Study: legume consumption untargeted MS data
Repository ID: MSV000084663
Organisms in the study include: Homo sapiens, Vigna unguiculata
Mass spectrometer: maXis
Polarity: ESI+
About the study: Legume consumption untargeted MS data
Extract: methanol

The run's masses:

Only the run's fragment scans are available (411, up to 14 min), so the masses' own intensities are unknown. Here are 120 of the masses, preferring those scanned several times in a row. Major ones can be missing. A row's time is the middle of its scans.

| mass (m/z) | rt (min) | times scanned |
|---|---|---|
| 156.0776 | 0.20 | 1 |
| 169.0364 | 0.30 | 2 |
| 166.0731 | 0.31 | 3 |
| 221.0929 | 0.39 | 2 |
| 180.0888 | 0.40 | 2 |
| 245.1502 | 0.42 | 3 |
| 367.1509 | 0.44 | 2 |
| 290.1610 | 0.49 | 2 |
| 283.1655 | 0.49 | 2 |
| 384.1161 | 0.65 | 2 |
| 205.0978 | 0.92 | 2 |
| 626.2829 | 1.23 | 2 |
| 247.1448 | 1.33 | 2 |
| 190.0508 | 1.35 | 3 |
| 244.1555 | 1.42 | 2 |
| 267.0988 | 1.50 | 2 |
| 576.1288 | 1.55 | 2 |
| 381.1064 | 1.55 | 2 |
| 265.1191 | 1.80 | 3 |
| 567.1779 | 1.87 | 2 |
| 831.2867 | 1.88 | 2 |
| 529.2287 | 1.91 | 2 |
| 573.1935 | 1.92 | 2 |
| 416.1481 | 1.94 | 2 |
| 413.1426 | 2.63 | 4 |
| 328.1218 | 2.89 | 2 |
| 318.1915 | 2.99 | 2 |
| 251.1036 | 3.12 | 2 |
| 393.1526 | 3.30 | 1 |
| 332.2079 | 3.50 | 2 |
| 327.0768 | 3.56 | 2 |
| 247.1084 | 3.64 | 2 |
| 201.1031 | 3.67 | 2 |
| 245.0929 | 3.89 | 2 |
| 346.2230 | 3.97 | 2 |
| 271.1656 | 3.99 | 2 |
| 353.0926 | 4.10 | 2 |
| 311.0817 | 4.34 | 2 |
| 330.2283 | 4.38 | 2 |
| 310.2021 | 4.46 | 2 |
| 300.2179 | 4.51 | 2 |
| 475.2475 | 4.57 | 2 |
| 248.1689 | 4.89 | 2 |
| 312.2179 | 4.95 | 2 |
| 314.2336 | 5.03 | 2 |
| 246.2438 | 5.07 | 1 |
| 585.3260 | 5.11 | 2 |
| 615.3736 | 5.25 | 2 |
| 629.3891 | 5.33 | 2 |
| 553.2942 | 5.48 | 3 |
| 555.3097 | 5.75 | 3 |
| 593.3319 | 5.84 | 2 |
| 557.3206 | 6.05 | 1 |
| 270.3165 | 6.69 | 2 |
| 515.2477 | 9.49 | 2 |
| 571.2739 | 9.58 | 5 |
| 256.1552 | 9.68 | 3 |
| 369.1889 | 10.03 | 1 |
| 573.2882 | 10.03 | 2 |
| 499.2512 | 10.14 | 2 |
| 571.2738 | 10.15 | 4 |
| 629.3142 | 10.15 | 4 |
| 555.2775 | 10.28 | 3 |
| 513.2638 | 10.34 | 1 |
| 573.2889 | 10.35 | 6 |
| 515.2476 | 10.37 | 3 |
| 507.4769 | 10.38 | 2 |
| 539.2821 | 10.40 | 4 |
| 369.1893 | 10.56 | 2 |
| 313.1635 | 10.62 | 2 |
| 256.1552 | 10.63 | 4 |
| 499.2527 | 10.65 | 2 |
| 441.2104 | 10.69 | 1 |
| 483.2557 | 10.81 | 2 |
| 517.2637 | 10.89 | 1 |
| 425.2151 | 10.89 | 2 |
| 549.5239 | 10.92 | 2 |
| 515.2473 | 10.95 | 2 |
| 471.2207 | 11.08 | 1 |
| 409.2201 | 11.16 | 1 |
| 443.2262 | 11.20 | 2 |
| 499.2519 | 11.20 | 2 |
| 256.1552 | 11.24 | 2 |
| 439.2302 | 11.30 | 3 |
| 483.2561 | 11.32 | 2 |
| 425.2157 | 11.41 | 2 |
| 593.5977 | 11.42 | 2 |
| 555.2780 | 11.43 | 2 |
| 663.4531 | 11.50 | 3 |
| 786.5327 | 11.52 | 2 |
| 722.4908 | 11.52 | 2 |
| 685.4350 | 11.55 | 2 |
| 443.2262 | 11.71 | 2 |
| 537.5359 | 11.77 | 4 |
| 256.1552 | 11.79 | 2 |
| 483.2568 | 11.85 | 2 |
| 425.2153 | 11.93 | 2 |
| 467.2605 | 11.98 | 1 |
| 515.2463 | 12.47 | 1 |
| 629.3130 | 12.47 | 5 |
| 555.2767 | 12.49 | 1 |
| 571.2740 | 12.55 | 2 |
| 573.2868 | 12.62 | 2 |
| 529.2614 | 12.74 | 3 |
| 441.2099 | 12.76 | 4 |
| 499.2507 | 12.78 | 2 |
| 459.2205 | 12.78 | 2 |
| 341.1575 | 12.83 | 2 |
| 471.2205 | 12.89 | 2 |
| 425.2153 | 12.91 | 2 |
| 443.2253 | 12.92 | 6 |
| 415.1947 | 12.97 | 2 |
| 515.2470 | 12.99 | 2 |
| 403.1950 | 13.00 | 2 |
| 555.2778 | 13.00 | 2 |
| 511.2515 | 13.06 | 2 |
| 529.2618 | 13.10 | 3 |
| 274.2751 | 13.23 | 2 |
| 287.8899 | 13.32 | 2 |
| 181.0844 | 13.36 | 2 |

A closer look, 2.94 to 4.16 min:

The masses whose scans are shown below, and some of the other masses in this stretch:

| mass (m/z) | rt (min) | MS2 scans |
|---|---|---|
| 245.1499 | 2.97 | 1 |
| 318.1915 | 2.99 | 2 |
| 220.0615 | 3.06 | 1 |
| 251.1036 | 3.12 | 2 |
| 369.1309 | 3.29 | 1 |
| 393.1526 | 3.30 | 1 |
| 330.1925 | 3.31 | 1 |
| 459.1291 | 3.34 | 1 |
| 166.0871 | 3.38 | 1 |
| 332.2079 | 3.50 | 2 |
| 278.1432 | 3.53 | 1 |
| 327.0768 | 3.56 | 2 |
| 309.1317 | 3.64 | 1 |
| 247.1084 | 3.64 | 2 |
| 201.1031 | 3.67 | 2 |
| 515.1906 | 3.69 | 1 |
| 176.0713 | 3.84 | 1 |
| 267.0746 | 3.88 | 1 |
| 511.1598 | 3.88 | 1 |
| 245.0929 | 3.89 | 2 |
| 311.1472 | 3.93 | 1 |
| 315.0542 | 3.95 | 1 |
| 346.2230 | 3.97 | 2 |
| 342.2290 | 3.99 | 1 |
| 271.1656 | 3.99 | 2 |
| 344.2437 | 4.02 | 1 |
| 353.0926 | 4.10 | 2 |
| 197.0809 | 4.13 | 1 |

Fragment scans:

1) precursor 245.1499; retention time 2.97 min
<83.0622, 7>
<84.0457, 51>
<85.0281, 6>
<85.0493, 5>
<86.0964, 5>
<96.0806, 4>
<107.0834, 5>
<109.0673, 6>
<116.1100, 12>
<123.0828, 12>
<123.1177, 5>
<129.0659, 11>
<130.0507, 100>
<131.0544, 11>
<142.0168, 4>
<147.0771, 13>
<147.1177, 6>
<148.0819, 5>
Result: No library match. No formula scored well. Small ions: 147.0771 C5H11N2O3+, 130.0507 C5H8NO3+, 129.0659 C5H9N2O2+.

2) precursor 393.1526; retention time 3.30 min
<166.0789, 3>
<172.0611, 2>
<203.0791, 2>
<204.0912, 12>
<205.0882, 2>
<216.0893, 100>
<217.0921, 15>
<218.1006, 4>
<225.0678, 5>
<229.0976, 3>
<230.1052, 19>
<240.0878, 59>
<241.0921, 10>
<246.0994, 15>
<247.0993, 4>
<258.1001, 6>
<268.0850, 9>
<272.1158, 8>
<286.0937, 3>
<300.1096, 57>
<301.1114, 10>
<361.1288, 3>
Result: [M+H]+ of C16H20N6O6; best candidate, uncertain: COC(=O)NC(C(=O)OC)C(O)Cc1c(C)nc2n(C)c3nc[nH]c3c(=O)n12. Class: Carboxylic acids and derivatives.
Candidates for C16H20N6O6 [M+H]+, with the chance of each: COC(=O)NC(C(=O)OC)C(O)Cc1c(C)nc2n(C)c3nc[nH]c3c(=O)n12 (66%); COC(=O)NC(CC(O)c1c(C)nc2n(C)c3nc[nH]c3c(=O)n12)C(=O)OC (in silico) (3%); not listed (31%)
Peak formulas, by exact mass: 204.0912 = C11H12N2O2+•; 216.0893 = C10H10N5O+; 225.0678 = C13H9N2O2+; 230.1052 = C11H12N5O+; 240.0878 = C11H14NO5+; 258.1001 = C12H12N5O2+; 268.0850 = C13H10N5O2+; 300.1096 = C14H14N5O3+

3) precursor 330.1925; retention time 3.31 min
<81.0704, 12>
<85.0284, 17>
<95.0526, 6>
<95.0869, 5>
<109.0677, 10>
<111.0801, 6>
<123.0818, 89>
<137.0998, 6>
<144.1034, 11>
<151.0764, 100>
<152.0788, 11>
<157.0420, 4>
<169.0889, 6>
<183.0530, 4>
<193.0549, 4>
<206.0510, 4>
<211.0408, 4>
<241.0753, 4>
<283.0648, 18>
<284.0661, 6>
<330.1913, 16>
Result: C16H28NO6+; most likely C16H27NO6 as [M+H]+. No structure assigned. Class: Fatty Acyls.
Peak formulas, by exact mass: 81.0704 = C6H9+; 85.0284 = C4H5O2+; 95.0869 = C7H11+; 144.1034 = C7H14NO2+; 151.0764 = C9H11O2+; 330.1913 = C16H28NO6+ precursor

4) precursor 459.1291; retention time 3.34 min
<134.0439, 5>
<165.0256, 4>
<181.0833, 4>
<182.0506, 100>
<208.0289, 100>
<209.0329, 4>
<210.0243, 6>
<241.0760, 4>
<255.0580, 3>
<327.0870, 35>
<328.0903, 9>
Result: [M+H]+ of C16H22N6O8S, probably CSc1nc(NC(=O)NC(C(=O)O)C(C)O)c2ncn(C3OC(CO)C(O)C3O)c2n1. Class: Purine nucleosides.
Candidates for C16H22N6O8S [M+H]+, with the chance of each: CSc1nc(NC(=O)NC(C(=O)O)C(C)O)c2ncn(C3OC(CO)C(O)C3O)c2n1 (74%); not listed (26%)
Peak formulas, by exact mass: 182.0506 = C6H8N5S+; 208.0289 = C6H10NO5S+

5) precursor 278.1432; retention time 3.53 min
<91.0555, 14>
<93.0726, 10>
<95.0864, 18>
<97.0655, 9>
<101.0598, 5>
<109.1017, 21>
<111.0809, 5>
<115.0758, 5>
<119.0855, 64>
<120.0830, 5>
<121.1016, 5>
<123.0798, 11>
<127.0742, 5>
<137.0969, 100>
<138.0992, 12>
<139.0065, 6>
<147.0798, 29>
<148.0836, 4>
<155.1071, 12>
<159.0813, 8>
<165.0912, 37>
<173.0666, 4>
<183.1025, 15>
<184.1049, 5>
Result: C12H24NO4S+; most likely C12H20O4S as [M+NH4]+. No structure assigned.
Peak formulas, by exact mass: 91.0555 = C7H7+; 95.0864 = C7H11+; 97.0655 = C6H9O+; 101.0598 = C5H9O2+; 109.1017 = C8H13+; 111.0809 = C7H11O+; 115.0758 = C6H11O2+; 119.0855 = C9H11+; 121.1016 = C9H13+; 137.0969 = C9H13O+; 139.0065 = C3H7O4S+; 155.1071 = C9H15O2+; 159.0813 = C11H11O+; 165.0912 = C10H13O2+; 183.1025 = C10H15O3+

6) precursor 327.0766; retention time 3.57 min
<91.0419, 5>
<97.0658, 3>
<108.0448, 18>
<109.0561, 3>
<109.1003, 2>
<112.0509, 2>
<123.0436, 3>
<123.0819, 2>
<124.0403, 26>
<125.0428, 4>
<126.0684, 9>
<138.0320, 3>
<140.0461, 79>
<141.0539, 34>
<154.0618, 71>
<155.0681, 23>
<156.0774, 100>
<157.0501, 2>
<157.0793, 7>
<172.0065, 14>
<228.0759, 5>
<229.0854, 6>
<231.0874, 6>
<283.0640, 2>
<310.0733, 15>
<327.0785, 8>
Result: C12H15N4O5S+; most likely C12H14N4O5S as [M+H]+. No structure assigned. Class: Benzene and substituted derivatives.
Peak formulas, by exact mass: 108.0448 = C6H6NO+; 124.0403 = C6H6NO2+; 140.0461 = C5H6N3O2+; 141.0539 = C5H7N3O2+•; 154.0618 = C6H8N3O2+; 156.0774 = C6H10N3O2+; 172.0065 = C6H6NO3S+; 310.0733 = C12H14N4O4S+•; 327.0785 = C12H15N4O5S+ precursor

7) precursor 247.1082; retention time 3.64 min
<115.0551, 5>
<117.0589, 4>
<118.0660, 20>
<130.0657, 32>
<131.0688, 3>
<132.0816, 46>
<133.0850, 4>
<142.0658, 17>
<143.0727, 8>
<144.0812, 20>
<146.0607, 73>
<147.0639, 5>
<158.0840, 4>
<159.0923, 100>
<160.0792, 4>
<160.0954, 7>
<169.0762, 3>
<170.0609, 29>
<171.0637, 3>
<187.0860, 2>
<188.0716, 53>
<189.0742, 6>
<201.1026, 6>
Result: C13H14N2O3, seen as [M+H]+. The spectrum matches N-Acetyltryptophan, OC(C)=NC(Cc1c[nH]c2ccccc12)C(=O)O (MSI level 2).
Peak formulas, by exact mass: 115.0551 = C9H7+; 118.0660 = C8H8N+; 130.0657 = C9H8N+ indolylmethyl (quinolinium); 132.0816 = C9H10N+; 142.0658 = C10H8N+; 144.0812 = C10H10N+; 146.0607 = C9H8NO+; 159.0923 = C10H11N2+ tryptophan immonium; 169.0762 = C11H9N2+; 170.0609 = C11H8NO+; 188.0716 = C11H10NO2+; 201.1026 = C12H13N2O+

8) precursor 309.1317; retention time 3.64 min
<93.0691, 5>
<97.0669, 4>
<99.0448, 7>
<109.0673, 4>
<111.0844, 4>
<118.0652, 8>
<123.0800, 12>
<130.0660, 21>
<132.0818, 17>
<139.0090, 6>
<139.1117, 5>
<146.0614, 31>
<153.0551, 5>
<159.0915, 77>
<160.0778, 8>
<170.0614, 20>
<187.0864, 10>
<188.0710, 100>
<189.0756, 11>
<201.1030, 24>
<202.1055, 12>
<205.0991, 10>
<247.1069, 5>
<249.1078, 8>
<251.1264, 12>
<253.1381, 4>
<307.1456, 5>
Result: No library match. No formula scored well. Small ions: 132.0818 C9H10N+, 130.0660 C9H8N+, 118.0652 C8H8N+, 99.0448 C5H7O2+. Commonly read as 130.0660 (indole methylene), though other structures fit.

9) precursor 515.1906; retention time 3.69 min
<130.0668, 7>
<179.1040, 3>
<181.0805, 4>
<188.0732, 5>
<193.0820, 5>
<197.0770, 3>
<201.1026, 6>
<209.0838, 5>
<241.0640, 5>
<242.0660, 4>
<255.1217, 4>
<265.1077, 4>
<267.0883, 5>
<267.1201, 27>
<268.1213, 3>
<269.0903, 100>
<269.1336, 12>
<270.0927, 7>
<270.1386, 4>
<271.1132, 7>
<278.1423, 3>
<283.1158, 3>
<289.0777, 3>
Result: Elutes with scan 7, and together they fit one molecule, C13H14N2O3, as [M+H]+ there and [2M+Na]+ here. [2M+Na]+ of C13H14N2O3, probably N-Acetyltryptophan, CC(=O)NC(Cc1c[nH]c2ccccc12)C(=O)O. This ion alone may not settle the call.
Peak formulas, by exact mass: 130.0668 = C9H8N+ indolylmethyl (quinolinium); 201.1026 = C12H13N2O+; 241.0640 = C16H10NaO+; 269.1336 = C21H17+; 271.1132 = C20H15O+

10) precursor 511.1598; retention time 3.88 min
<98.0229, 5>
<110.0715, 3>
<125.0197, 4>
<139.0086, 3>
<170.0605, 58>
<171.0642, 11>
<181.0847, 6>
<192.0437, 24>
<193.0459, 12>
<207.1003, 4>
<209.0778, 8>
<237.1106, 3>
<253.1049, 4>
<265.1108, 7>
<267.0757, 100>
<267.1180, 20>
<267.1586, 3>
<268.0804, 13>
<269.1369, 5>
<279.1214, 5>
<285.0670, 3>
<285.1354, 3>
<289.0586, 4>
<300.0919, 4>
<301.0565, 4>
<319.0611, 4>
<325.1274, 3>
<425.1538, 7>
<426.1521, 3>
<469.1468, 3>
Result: Ion formula probably C26H24N4NaO6+.
Peak formulas, by exact mass: 170.0605 = C11H8NO+; 181.0847 = C8H14NaO3+; 192.0437 = C11H7NNaO+; 265.1108 = C15H13N4O+; 267.0757 = C13H12N2NaO3+; 267.1180 = C21H15+; 425.1538 = C26H21N2O4+

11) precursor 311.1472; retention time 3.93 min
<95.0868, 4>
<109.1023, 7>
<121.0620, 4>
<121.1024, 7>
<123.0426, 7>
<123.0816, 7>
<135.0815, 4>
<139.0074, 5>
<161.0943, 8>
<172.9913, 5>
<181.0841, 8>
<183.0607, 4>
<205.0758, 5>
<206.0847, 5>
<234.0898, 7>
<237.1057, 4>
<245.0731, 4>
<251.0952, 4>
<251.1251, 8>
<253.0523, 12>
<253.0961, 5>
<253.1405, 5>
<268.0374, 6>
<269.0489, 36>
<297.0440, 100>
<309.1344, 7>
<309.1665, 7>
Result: Ion formula probably C14H24NaO6+. The call may need more than this one scan. Some main peaks are unassigned, so the spectrum may be mixed.

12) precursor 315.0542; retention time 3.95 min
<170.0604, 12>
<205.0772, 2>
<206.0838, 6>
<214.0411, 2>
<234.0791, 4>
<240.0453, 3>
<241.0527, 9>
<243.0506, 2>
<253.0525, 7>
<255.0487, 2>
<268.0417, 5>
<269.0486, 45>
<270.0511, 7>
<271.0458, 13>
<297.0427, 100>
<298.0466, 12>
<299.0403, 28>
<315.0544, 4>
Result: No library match. Candidate ion formulas, none certain: C17H12KN2O2+, score 0.14. Neutral losses: CH2O2 to 269.0486.

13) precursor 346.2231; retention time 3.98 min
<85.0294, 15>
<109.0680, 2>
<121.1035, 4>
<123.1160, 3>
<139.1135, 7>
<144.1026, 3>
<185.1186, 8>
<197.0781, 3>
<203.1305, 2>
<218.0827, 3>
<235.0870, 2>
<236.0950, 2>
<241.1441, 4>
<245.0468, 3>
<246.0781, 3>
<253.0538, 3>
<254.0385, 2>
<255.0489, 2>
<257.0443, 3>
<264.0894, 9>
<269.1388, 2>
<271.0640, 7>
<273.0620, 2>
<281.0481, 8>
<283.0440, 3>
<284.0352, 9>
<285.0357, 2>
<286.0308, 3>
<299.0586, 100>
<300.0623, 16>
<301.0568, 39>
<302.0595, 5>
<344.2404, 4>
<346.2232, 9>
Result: The ion is C17H32NO6+. This scan alone may not settle the call. Some main peaks are unassigned, so the spectrum may be mixed.

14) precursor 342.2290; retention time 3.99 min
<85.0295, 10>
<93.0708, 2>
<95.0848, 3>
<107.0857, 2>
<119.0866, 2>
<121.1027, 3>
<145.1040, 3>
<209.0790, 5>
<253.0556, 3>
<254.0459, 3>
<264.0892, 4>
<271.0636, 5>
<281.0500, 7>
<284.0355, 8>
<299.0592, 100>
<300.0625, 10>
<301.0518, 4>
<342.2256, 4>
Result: The ion is C18H32NO5+. This scan alone may not settle the call. Some main peaks are unassigned, so the spectrum may be mixed.

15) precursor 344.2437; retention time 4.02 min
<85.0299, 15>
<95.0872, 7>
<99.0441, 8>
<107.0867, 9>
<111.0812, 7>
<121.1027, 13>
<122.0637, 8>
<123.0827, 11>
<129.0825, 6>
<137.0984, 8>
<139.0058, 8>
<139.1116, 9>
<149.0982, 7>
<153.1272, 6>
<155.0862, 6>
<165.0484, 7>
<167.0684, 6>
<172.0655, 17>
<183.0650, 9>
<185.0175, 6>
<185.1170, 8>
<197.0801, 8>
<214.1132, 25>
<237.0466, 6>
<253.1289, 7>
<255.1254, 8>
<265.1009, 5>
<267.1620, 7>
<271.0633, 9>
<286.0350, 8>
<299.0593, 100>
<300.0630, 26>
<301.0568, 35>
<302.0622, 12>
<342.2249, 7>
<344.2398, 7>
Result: Ion formula probably C18H34NO5+. The call may need more than this one scan. Some main peaks are unassigned, so the spectrum may be mixed.

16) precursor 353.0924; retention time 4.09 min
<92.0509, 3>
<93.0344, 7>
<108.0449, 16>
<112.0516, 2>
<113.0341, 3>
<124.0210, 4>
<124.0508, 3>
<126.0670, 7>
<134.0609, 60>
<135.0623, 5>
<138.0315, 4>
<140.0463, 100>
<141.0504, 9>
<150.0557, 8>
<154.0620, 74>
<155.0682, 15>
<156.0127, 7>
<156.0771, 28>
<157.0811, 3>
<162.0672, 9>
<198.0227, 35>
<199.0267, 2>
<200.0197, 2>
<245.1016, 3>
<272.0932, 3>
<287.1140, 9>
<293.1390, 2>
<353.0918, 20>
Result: C14H16N4O5S, [M+H]+: N4-Acetylsulfadimethoxine or an isomer (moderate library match). COc1cc(OC)nc(NS(=O)(=O)c2ccc(NC(C)=O)cc2)n1. Class: Benzenoids > Benzene and substituted derivatives.
Peak formulas, by exact mass: 92.0509 = C6H6N+; 93.0344 = C6H5O+; 108.0449 = C6H6NO+; 126.0670 = C5H8N3O+; 134.0609 = C8H8NO+; 140.0463 = C5H6N3O2+; 150.0557 = C8H8NO2+; 154.0620 = C6H8N3O2+; 156.0127 = C6H6NO2S+; 156.0771 = C6H10N3O2+; 162.0672 = C8H8N3O+; 198.0227 = C8H8NO3S+; 353.0918 = C14H17N4O5S+ precursor

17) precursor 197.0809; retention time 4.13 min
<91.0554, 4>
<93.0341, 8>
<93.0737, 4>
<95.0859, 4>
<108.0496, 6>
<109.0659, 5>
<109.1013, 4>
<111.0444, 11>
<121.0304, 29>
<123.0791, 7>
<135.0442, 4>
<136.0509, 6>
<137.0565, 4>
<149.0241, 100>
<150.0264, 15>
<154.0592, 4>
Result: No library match. Candidate ion formulas, none certain: C10H13O4+, score 0.49. Small ions: 109.0659 C7H9O+, 93.0341 C6H5O+.

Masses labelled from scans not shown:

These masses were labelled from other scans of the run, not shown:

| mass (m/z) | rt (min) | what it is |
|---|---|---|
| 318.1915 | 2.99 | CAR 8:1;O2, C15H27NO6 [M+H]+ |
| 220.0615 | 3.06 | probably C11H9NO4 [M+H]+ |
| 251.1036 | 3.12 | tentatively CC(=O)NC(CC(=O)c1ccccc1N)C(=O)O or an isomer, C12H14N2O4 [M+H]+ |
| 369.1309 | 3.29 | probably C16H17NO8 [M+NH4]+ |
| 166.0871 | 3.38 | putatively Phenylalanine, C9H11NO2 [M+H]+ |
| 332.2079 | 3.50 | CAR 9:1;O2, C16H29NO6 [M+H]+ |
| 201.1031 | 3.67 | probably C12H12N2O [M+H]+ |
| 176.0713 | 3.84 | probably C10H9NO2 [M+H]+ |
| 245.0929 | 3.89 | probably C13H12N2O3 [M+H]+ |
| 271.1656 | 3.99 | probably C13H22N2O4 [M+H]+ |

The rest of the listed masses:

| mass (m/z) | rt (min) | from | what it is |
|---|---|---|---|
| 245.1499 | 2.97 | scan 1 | unlabelled |
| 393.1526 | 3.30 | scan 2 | tentatively COC(=O)NC(C(=O)OC)C(O)Cc1c(C)nc2n(C)c3nc[nH]c3c(=O)n12, C16H20N6O6 [M+H]+ |
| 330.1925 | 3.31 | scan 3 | probably C16H27NO6 [M+H]+ |
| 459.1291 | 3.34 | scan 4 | likely CSc1nc(NC(=O)NC(C(=O)O)C(C)O)c2ncn(C3OC(CO)C(O)C3O)c2n1, C16H22N6O8S [M+H]+ |
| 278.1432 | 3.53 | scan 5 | probably C12H20O4S [M+NH4]+ |
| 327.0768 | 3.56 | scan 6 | probably C12H14N4O5S [M+H]+ |
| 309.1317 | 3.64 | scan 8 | unlabelled |
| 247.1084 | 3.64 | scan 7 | putatively N-Acetyltryptophan, C13H14N2O3 [M+H]+ |
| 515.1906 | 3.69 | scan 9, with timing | probably [2M+Na]+ of the molecule that gives 247.1084 (putatively N-Acetyltryptophan) |
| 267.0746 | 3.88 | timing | probably [M+Na]+ of the molecule that gives 245.0929 (C13H12N2O3) |
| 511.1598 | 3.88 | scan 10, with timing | probably [2M+Na]+ of the molecule that gives 245.0929 (C13H12N2O3) |
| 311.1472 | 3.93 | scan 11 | tentatively C14H24NaO6+ (the spectrum may be mixed) |
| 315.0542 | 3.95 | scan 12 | unlabelled |
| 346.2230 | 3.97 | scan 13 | probably C17H32NO6+ (the spectrum may be mixed) |
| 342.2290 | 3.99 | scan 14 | probably C18H32NO5+ (the spectrum may be mixed) |
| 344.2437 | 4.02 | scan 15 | tentatively C18H34NO5+ (the spectrum may be mixed) |
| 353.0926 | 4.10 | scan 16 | tentatively N4-Acetylsulfadimethoxine or an isomer, C14H16N4O5S [M+H]+ |
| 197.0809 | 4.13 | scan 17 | unlabelled |

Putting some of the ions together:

- At 3.64 min, 2 masses probably come from one molecule, putatively N-Acetyltryptophan (C13H14N2O3): 247.1084 [M+H]+ and 515.1906 [2M+Na]+.
- At 3.89 min, 3 masses probably come from one molecule, C13H12N2O3: 245.0929 [M+H]+, 267.0746 [M+Na]+ and 511.1598 [2M+Na]+.